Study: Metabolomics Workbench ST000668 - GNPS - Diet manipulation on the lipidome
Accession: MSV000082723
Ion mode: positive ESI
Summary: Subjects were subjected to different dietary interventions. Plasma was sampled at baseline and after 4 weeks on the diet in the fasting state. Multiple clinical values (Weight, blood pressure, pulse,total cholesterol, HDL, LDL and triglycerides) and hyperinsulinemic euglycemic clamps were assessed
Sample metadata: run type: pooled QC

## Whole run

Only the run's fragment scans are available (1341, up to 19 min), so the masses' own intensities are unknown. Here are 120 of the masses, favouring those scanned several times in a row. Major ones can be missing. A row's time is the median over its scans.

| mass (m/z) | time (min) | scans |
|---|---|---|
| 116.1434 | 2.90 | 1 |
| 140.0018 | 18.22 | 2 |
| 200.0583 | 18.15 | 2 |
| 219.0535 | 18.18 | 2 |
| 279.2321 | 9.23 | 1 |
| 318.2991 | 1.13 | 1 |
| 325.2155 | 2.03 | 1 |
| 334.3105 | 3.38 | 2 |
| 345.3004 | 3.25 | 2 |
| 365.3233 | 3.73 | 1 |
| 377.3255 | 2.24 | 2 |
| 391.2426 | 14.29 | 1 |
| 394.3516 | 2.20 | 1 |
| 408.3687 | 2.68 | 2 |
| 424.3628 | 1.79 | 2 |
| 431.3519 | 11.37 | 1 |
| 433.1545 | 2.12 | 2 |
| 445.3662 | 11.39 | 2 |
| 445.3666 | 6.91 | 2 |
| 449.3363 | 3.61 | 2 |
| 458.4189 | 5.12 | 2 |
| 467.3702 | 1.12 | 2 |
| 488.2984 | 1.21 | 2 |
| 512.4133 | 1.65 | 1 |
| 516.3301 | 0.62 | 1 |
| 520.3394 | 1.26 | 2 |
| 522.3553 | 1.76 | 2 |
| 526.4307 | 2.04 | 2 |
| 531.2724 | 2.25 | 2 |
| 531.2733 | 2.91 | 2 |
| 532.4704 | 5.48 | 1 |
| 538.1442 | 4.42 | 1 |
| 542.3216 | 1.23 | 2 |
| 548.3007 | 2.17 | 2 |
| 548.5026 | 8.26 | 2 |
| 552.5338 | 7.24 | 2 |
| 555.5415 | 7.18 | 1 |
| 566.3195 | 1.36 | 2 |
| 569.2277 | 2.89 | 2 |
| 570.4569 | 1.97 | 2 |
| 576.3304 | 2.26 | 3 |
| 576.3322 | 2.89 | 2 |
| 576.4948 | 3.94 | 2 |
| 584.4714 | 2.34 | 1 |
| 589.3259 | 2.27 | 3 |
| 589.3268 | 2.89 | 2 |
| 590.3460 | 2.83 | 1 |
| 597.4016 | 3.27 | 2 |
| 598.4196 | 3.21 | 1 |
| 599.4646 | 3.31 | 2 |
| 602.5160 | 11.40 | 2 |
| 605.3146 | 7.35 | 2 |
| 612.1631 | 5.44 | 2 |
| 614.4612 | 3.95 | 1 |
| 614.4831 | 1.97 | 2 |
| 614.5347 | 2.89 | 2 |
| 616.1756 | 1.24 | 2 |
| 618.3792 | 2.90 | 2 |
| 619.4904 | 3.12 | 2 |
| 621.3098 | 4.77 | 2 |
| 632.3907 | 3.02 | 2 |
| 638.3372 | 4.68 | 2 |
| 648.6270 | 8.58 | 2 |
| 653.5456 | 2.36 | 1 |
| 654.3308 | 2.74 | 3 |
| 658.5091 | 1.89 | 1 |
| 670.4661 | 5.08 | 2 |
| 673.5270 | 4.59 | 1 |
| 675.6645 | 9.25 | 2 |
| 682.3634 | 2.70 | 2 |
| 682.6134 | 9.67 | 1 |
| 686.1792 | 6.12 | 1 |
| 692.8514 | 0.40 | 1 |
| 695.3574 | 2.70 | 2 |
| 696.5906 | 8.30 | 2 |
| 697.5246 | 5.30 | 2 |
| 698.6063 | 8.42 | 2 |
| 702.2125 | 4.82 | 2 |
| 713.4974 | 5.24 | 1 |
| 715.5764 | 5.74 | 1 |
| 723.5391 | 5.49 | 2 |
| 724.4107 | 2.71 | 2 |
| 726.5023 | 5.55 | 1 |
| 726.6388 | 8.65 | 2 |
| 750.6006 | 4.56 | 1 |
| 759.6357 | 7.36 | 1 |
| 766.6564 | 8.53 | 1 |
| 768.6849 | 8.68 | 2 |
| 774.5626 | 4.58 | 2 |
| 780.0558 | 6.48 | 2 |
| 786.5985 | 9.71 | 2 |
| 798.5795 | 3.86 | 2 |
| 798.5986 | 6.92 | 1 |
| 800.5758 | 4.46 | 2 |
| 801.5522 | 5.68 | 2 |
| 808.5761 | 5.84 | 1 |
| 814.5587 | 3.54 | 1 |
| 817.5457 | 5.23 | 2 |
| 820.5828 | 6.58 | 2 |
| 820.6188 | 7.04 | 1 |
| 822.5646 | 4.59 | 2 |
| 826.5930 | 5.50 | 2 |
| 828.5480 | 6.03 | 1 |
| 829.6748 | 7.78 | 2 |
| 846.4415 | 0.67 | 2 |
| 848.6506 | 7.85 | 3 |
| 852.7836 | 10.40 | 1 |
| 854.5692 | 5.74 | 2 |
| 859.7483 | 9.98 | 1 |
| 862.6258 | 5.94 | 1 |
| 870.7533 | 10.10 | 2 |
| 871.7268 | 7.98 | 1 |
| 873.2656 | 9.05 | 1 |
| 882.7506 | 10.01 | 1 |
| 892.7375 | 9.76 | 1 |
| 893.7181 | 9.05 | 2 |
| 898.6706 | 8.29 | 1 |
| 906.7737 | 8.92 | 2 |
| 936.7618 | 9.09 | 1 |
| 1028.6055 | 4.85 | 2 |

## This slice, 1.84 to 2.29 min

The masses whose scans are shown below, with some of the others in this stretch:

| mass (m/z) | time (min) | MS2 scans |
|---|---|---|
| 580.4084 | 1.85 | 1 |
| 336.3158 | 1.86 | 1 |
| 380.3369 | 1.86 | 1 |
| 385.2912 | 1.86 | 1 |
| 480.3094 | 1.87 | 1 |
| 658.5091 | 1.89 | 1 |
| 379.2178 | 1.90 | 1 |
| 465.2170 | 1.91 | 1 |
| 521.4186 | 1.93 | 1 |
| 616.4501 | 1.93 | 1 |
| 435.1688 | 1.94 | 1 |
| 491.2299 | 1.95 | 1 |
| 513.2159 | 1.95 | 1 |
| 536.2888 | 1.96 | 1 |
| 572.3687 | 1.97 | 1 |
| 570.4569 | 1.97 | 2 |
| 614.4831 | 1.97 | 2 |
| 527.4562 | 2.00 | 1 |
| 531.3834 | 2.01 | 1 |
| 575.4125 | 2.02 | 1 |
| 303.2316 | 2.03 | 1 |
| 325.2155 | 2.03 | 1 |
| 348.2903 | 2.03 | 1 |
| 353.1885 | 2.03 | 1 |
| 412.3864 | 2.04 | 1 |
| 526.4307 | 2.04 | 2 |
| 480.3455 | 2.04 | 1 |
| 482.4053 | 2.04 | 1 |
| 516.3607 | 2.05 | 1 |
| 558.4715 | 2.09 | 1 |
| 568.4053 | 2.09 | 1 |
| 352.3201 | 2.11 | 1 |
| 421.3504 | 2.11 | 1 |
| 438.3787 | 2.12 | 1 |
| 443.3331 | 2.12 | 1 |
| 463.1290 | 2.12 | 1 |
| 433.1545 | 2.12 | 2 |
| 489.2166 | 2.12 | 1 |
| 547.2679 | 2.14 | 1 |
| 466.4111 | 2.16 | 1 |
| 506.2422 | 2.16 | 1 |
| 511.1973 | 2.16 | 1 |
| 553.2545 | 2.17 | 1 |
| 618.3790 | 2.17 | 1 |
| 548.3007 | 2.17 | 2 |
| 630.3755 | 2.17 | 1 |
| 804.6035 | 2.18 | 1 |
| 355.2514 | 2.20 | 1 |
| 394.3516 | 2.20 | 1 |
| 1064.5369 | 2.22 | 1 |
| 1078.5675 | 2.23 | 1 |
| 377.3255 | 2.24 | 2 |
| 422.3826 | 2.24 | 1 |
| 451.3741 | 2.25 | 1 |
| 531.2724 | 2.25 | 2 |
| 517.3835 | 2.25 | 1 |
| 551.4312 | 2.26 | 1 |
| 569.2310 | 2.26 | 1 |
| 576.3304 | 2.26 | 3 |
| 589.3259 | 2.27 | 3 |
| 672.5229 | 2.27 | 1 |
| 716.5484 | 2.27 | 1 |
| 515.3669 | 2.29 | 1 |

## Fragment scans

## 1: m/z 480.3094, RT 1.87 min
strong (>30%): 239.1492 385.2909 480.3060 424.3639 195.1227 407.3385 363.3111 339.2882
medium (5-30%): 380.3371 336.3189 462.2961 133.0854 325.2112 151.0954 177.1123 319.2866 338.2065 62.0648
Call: Fragments are those of a lysophosphatidylethanolamine. Mass fits LPE 18:1, C23H46NO7P, as [M+H]+. The chain is known only by its carbons and double bonds.
Fragment ions:
133.0854 C6H13O3+
151.0954 C6H15O4+
177.1123 C8H17O4+
325.2112 C15H34O5P+
338.2065 C15H33NO5P+
339.2882 C21H39O3+
462.2961 C23H45NO6P+ (H2O lost)
480.3060 precursor

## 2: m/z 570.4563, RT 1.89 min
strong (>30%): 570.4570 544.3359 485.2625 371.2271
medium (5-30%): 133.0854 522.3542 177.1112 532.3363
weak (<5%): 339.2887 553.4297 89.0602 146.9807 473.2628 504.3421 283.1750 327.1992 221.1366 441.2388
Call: C29H64NO9+; most likely C29H60O9 as [M+NH4]+. No structure assigned.

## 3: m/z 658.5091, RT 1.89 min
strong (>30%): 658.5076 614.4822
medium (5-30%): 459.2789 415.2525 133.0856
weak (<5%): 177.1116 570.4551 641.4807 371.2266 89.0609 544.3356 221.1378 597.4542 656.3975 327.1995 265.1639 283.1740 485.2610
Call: C33H72NO11+; most likely C33H68O11 as [M+NH4]+. No structure assigned. This scan alone may not settle the call.
Structure candidates for C33H68O11 [M+NH4]+, most likely first:
0.19 CCCCCCCCCCCC(C)OCCOCCOCCOCCOCCOCCOCCOCCOCCOCCO
0.07 C13-Alcohol-10-ethoxylate, CCCCCCCCCCCCCOCCOCCOCCOCCOCCOCCOCCOCCOCCOCCO
0.74 not listed
Fragment ions:
133.0856 C6H13O3+
177.1116 C8H17O4+
371.2266 C16H35O9+
415.2525 C18H39O10+
459.2789 C20H43O11+
641.4807 C33H69O11+ (NH3 lost)
658.5076 precursor

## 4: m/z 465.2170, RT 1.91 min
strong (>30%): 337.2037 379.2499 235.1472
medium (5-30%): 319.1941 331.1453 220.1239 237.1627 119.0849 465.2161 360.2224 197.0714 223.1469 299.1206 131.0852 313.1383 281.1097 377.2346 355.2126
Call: Small ions: 131.0852 C10H11+, 119.0849 C9H11+. No formula scored well. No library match.

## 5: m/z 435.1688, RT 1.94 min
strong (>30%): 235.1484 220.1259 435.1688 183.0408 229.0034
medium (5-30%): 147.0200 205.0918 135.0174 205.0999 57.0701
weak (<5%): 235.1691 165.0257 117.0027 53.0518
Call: C19H33O7P2+; most likely C19H32O7P2 as [M+H]+. No structure assigned. This scan alone may not settle the call.
Structure candidates for C19H32O7P2 [M+H]+, most likely first:
0.13 CC(C)(C)c1ccc(OP2OCC(CO)(COP(O)O)CO2)c(C(C)(C)C)c1 (in silico)
0.87 not listed
Fragment ions:
57.0701 C4H9+
147.0200 C5H8O3P+
220.1259 C17H16+•
235.1484 C18H19+
235.1691 C15H23O2+
435.1688 precursor

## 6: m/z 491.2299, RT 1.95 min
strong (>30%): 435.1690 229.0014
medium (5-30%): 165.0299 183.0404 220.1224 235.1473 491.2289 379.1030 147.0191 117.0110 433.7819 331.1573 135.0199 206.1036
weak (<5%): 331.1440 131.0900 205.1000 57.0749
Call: Tentative composition C23H41O7P2+.
Fragment ions:
135.0199 C4H8O3P+
165.0299 C5H10O4P+
229.0014 C5H11O6P2+
235.1473 C18H19+
331.1440 C12H29O6P2+
331.1573 C16H29O3P2+
435.1690 C19H33O7P2+ (C4H8 lost)
491.2289 precursor

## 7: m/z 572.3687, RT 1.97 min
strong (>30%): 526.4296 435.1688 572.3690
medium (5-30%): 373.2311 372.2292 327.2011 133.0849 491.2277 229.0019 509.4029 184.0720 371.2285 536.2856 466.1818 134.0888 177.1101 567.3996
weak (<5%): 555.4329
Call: Composition C30H55NO7P+; not identified further. This scan alone may not settle the call.

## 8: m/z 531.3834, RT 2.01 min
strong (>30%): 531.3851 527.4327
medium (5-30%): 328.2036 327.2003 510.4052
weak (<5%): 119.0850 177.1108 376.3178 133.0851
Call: Tentative composition C27H56NaO8+. This ion alone may not settle the call.

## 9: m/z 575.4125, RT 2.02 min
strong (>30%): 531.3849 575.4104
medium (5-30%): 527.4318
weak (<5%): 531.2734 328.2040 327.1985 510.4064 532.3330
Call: Comes out with scan 2, and the two masses fit one molecule, C29H60O9, as [M+NH4]+ there and [M+Na]+ here. The ion is then C29H60NaO9+.

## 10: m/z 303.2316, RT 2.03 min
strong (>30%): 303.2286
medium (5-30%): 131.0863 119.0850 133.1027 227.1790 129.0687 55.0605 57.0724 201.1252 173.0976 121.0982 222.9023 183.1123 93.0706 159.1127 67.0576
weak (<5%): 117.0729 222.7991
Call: Small ions: 131.0863 C10H11+, 119.0850 C9H11+, 93.0706 C7H9+. No formula scored well. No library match.

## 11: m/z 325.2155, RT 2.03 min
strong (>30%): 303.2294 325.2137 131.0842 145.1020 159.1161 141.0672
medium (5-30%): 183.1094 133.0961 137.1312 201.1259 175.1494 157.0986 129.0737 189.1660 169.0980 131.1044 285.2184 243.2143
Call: Composition C20H30NaO2+; not identified further. This ion alone may not settle the call.
Fragment ions:
137.1312 C10H17+
145.1020 C11H13+
159.1161 C12H15+
325.2137 precursor

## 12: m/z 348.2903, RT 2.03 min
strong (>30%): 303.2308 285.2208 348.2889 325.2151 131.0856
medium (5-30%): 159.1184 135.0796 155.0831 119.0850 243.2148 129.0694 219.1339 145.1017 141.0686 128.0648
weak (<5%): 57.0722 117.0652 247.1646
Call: Tentative composition C22H38NO2+.
Fragment ions:
119.0850 C9H11+
129.0694 C10H9+
131.0856 C10H11+
135.0796 C9H11O+
141.0686 C11H9+
145.1017 C11H13+
285.2208 C20H29O+
303.2308 C20H31O2+ (C2H7N lost)
348.2889 precursor

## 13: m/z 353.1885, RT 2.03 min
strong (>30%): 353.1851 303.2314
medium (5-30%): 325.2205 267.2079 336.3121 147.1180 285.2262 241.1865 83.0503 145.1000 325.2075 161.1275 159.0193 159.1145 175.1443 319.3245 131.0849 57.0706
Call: Small ions: 131.0849 C10H11+, 83.0503 C5H7O+, 57.0706 C4H9+. No formula scored well. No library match.

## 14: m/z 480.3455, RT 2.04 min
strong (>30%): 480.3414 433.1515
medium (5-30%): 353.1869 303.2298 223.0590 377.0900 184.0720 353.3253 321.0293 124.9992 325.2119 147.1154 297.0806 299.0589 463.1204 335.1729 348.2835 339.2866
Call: Tentative composition C24H51NO6P+.

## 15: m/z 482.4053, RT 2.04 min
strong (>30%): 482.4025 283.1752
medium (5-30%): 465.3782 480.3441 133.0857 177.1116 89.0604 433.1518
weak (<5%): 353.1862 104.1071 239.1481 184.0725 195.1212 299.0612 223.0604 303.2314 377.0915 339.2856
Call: C25H56NO7+; most likely C25H52O7 as [M+NH4]+. No structure assigned. Class: Organooxygen compounds.
Structure candidates for C25H52O7 [M+NH4]+, most likely first:
0.22 CCCCCCCCCCCCCOCCOCCOCCOCCOCCOCCO
0.10 CCCCCCCCCCCC(C)OCCOCCOCCOCCOCCOCCO (in silico)
0.68 not listed
Fragment ions:
283.1752 C12H27O7+
465.3782 C25H53O7+ (NH3 lost)
482.4025 precursor

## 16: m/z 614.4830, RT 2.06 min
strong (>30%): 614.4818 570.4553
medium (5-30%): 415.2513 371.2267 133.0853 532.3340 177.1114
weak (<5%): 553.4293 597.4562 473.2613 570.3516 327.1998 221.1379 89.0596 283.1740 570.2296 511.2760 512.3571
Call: Tentative composition C31H68NO10+.

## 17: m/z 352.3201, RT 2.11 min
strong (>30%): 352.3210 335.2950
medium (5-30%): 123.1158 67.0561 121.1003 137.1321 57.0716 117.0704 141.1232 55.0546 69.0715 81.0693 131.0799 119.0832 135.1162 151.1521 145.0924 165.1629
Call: Composition C22H42NO2+; not identified further. This scan alone may not settle the call.
Fragment ions:
55.0546 C4H7+
81.0693 C6H9+
117.0704 C9H9+
121.1003 C9H13+
123.1158 C9H15+
135.1162 C10H15+
137.1321 C10H17+
165.1629 C12H21+
335.2950 C22H39O2+ (NH3 lost)
352.3210 precursor

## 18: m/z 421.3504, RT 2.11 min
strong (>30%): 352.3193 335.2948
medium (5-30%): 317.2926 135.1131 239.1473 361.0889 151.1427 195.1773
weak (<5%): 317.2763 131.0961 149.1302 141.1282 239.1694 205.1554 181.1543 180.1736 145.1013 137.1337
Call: Tentative composition C23H49O6+. This scan alone may not settle the call.

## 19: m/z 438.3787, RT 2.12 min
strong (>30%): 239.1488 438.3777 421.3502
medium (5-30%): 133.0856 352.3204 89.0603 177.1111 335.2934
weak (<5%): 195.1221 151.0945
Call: C23H52NO6+; most likely C23H48O6 as [M+NH4]+. No structure assigned. Class: Organooxygen compounds.
Structure candidates for C23H48O6 [M+NH4]+, most likely first:
0.20 2-[2-[2-[2-(2-tridecoxyethoxy)ethoxy]ethoxy]ethoxy]ethanol, CCCCCCCCCCCCCOCCOCCOCCOCCOCCO
0.08 CCCCCCCCCCCC(C)OCCOCCOCCOCCOCCO (in silico)
0.03 CC(C)CC(C)CCCC(C)CCOCCOCCOCCOCCOCCO
0.69 not listed
Fragment ions:
239.1488 C10H23O6+
335.2934 C22H39O2+
352.3204 C22H42NO2+
421.3502 C23H49O6+ (NH3 lost)
438.3777 precursor

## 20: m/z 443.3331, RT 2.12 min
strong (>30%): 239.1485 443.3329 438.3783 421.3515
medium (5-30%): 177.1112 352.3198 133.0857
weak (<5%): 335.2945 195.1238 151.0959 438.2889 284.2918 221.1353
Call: Elutes with scan 19, and together they fit one molecule, C23H48O6, as [M+NH4]+ there and [M+Na]+ here. That would make the ion C23H48NaO6+.

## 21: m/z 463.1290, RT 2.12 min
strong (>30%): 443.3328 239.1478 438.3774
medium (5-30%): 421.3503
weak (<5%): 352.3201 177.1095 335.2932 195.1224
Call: Composition C23H22F3N2O3S+; not identified further. This scan alone may not settle the call. Some main peaks are unassigned, so the spectrum may be mixed.

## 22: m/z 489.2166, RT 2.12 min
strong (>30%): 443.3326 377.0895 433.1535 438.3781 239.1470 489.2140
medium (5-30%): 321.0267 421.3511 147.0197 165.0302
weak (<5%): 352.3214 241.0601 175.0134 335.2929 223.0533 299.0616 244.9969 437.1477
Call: Tentative composition C23H39O7P2+. This ion alone may not settle the call.

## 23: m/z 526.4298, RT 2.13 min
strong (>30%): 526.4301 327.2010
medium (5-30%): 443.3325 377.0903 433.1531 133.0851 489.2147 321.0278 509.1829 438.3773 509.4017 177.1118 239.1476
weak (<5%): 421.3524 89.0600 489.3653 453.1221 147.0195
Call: C27H60NO8+; most likely C27H56O8 as [M+NH4]+. No structure assigned.

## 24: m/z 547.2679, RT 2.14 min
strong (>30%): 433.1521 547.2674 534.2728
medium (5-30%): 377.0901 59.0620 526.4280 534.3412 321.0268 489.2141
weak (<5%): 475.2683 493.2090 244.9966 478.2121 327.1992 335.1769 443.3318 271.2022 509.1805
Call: Tentative composition C25H45N2O7P2+. This ion alone may not settle the call.
Fragment ions:
321.0268 C11H15O7P2+
377.0901 C15H23O7P2+
433.1521 C19H31O7P2+
489.2141 C23H39O7P2+ (C2H6N2 lost)
547.2674 precursor

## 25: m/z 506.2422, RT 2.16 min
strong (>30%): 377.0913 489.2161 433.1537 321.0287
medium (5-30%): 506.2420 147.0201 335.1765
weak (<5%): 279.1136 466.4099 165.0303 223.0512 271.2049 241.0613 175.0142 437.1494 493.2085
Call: C23H42NO7P2+; most likely C23H38O7P2 as [M+NH4]+. No structure assigned.
Structure candidates for C23H38O7P2 [M+NH4]+, most likely first:
0.18 CC(C)(C)c1cc(C(C)(C)C)c(OP2OCC3(CO2)COP(=O)(O)OC3)c(C(C)(C)C)c1 (in silico)
0.82 not listed
Fragment ions:
147.0201 C5H8O3P+
321.0287 C11H15O7P2+
377.0913 C15H23O7P2+
433.1537 C19H31O7P2+ (C4H11N lost)
489.2161 C23H39O7P2+ (NH3 lost)
506.2420 precursor

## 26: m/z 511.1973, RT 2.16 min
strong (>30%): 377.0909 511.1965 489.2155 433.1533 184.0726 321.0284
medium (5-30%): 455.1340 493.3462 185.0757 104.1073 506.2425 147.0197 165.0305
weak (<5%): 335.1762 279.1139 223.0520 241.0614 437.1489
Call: Comes out with scan 25, and the two masses fit one molecule, C23H38O7P2, as [M+NH4]+ there and [M+Na]+ here. From this scan alone: Mass differences fit C4H8 to 455.1340, C6H6 to 433.1533. Small ions: 104.1073 C5H14NO+. No formula scored well. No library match.

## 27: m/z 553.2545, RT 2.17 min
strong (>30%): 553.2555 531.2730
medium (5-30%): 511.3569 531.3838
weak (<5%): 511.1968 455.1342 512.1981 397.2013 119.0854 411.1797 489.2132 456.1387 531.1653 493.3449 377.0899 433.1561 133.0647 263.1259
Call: Tentative composition C33H38NaO6+. This ion alone may not settle the call.

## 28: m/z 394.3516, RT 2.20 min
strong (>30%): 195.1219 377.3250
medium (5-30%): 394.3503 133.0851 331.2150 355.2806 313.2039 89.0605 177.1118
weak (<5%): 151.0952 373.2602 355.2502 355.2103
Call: C21H48NO5+; most likely C21H44O5 as [M+NH4]+. No structure assigned. Class: Organooxygen compounds.
Structure candidates for C21H44O5 [M+NH4]+, most likely first:
0.26 2-[2-[2-(2-tridecoxyethoxy)ethoxy]ethoxy]ethanol, CCCCCCCCCCCCCOCCOCCOCCOCCO
0.03 2-[2-[2-[2-(11-methyldodecoxy)ethoxy]ethoxy]ethoxy]ethanol, CC(C)CCCCCCCCCCOCCOCCOCCOCCO
0.71 not listed
Fragment ions:
151.0952 C6H15O4+
195.1219 C8H19O5+
377.3250 C21H45O5+ (NH3 lost)
394.3503 precursor

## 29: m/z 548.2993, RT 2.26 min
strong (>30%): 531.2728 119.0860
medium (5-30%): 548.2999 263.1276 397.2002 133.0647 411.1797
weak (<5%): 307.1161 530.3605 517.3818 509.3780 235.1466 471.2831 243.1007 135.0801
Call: C33H42NO6+; most likely C33H38O6 as [M+NH4]+. No structure assigned.
Fragment ions:
119.0860 C9H11+
133.0647 C9H9O+
263.1276 C15H19O4+
397.2002 C24H29O5+
411.1797 C24H27O6+
531.2728 C33H39O6+ (NH3 lost)
548.2999 precursor

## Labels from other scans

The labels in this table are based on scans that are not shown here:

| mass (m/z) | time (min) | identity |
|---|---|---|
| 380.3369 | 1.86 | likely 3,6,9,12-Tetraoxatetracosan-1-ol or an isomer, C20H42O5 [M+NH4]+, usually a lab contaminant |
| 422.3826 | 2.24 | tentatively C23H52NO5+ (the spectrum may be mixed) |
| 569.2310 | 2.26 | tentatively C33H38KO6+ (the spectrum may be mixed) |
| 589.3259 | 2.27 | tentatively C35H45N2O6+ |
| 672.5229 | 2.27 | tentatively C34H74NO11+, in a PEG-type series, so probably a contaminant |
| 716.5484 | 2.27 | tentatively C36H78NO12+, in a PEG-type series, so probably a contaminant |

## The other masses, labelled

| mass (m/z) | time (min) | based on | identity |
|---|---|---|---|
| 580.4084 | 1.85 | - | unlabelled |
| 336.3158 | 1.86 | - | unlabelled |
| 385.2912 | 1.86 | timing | probably [M+Na]+ of the molecule that gives 380.3369 (likely 3,6,9,12-Tetraoxatetracosan-1-ol or an isomer), usually a lab contaminant |
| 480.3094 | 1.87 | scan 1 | LPE 18:1, C23H46NO7P [M+H]+ |
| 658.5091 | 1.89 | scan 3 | probably C33H68O11 [M+NH4]+, in a PEG-type series, so probably a contaminant |
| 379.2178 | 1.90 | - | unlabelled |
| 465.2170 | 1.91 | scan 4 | unlabelled |
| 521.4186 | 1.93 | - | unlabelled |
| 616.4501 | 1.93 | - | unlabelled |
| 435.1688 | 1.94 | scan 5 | probably C19H32O7P2 [M+H]+ |
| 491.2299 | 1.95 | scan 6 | tentatively C23H41O7P2+ |
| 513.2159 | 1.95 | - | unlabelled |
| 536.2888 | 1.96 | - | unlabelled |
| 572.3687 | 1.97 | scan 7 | probably C30H55NO7P+ |
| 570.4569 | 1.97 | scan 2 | probably C29H60O9 [M+NH4]+, in a PEG-type series, so probably a contaminant |
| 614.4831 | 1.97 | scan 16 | tentatively C31H68NO10+, in a PEG-type series, so probably a contaminant |
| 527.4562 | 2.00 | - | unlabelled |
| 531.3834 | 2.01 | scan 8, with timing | probably [M+Na]+ of the molecule that gives 526.4307 (C27H56O8), in a PEG-type series, so probably a contaminant |
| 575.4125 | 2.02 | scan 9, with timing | probably [M+Na]+ of the molecule that gives 570.4569 (C29H60O9), in a PEG-type series, so probably a contaminant |
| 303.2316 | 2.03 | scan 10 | unlabelled |
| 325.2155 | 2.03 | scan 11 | probably C20H30NaO2+ |
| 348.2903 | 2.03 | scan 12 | tentatively C22H38NO2+ |
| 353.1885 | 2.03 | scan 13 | unlabelled |
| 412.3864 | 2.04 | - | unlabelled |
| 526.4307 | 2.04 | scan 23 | probably C27H56O8 [M+NH4]+, in a PEG-type series, so probably a contaminant |
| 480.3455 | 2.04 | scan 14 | tentatively C24H51NO6P+ |
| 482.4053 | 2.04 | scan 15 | probably C25H52O7 [M+NH4]+, in a PEG-type series, so probably a contaminant |
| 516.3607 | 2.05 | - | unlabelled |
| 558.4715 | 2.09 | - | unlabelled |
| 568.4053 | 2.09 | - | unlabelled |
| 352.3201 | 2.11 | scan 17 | probably C22H42NO2+ |
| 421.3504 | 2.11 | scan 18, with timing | probably [M+H]+ of the molecule that gives 438.3787 (C23H48O6), in a PEG-type series, so probably a contaminant |
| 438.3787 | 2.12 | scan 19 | probably C23H48O6 [M+NH4]+, in a PEG-type series, so probably a contaminant |
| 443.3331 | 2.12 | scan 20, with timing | probably [M+Na]+ of the molecule that gives 438.3787 (C23H48O6), in a PEG-type series, so probably a contaminant |
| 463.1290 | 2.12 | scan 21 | probably C23H22F3N2O3S+ (the spectrum may be mixed) |
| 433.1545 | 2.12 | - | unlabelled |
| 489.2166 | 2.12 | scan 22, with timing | probably [M+H]+ of the molecule that gives 506.2422 (C23H38O7P2) |
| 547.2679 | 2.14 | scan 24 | tentatively C25H45N2O7P2+ |
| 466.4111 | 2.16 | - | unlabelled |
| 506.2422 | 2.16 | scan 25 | probably C23H38O7P2 [M+NH4]+ |
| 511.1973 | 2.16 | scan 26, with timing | probably [M+Na]+ of the molecule that gives 506.2422 (C23H38O7P2) |
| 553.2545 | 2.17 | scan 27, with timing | probably [M+Na]+ of the molecule that gives 548.3007 (C33H38O6) |
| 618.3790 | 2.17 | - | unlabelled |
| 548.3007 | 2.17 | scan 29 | probably C33H38O6 [M+NH4]+ |
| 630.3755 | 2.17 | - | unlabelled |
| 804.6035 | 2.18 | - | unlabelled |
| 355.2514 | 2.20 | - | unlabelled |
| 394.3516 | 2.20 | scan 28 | probably C21H44O5 [M+NH4]+, in a PEG-type series, so probably a contaminant |
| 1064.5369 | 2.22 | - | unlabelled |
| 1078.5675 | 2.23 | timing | probably [2M+NH4]+ of the molecule that gives 548.3007 (C33H38O6) |
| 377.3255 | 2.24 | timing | probably [M+H]+ of the molecule that gives 394.3516 (C21H44O5), in a PEG-type series, so probably a contaminant |
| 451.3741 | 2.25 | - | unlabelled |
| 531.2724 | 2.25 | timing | probably [M+H]+ of the molecule that gives 548.3007 (C33H38O6) |
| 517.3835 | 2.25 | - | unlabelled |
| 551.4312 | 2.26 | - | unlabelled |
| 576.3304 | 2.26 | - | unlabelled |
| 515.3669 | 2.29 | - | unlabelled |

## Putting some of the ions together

- At 1.86 min, 2 masses probably come from one molecule, likely 3,6,9,12-Tetraoxatetracosan-1-ol or an isomer (C20H42O5), usually a lab contaminant: 380.3369 [M+NH4]+ and 385.2912 [M+Na]+.
- At 1.97 min, 2 masses probably come from one molecule, C29H60O9, in a PEG-type series, so probably a contaminant: 570.4569 [M+NH4]+ and 575.4125 [M+Na]+.
- At 2.04 min, 2 masses probably come from one molecule, C27H56O8, in a PEG-type series, so probably a contaminant: 526.4307 [M+NH4]+ and 531.3834 [M+Na]+.
- At 2.12 min, 3 masses probably come from one molecule, C23H48O6, in a PEG-type series, so probably a contaminant: 438.3787 [M+NH4]+, 421.3504 [M+H]+ and 443.3331 [M+Na]+.
- At 2.16 min, 3 masses probably come from one molecule, C23H38O7P2: 506.2422 [M+NH4]+, 489.2166 [M+H]+ and 511.1973 [M+Na]+.
- At 2.17 min, 4 masses probably come from one molecule, C33H38O6: 548.3007 [M+NH4]+, 531.2724 [M+H]+, 553.2545 [M+Na]+ and 1078.5675 [2M+NH4]+.
- At 2.20 min, 2 masses probably come from one molecule, C21H44O5, in a PEG-type series, so probably a contaminant: 394.3516 [M+NH4]+ and 377.3255 [M+H]+.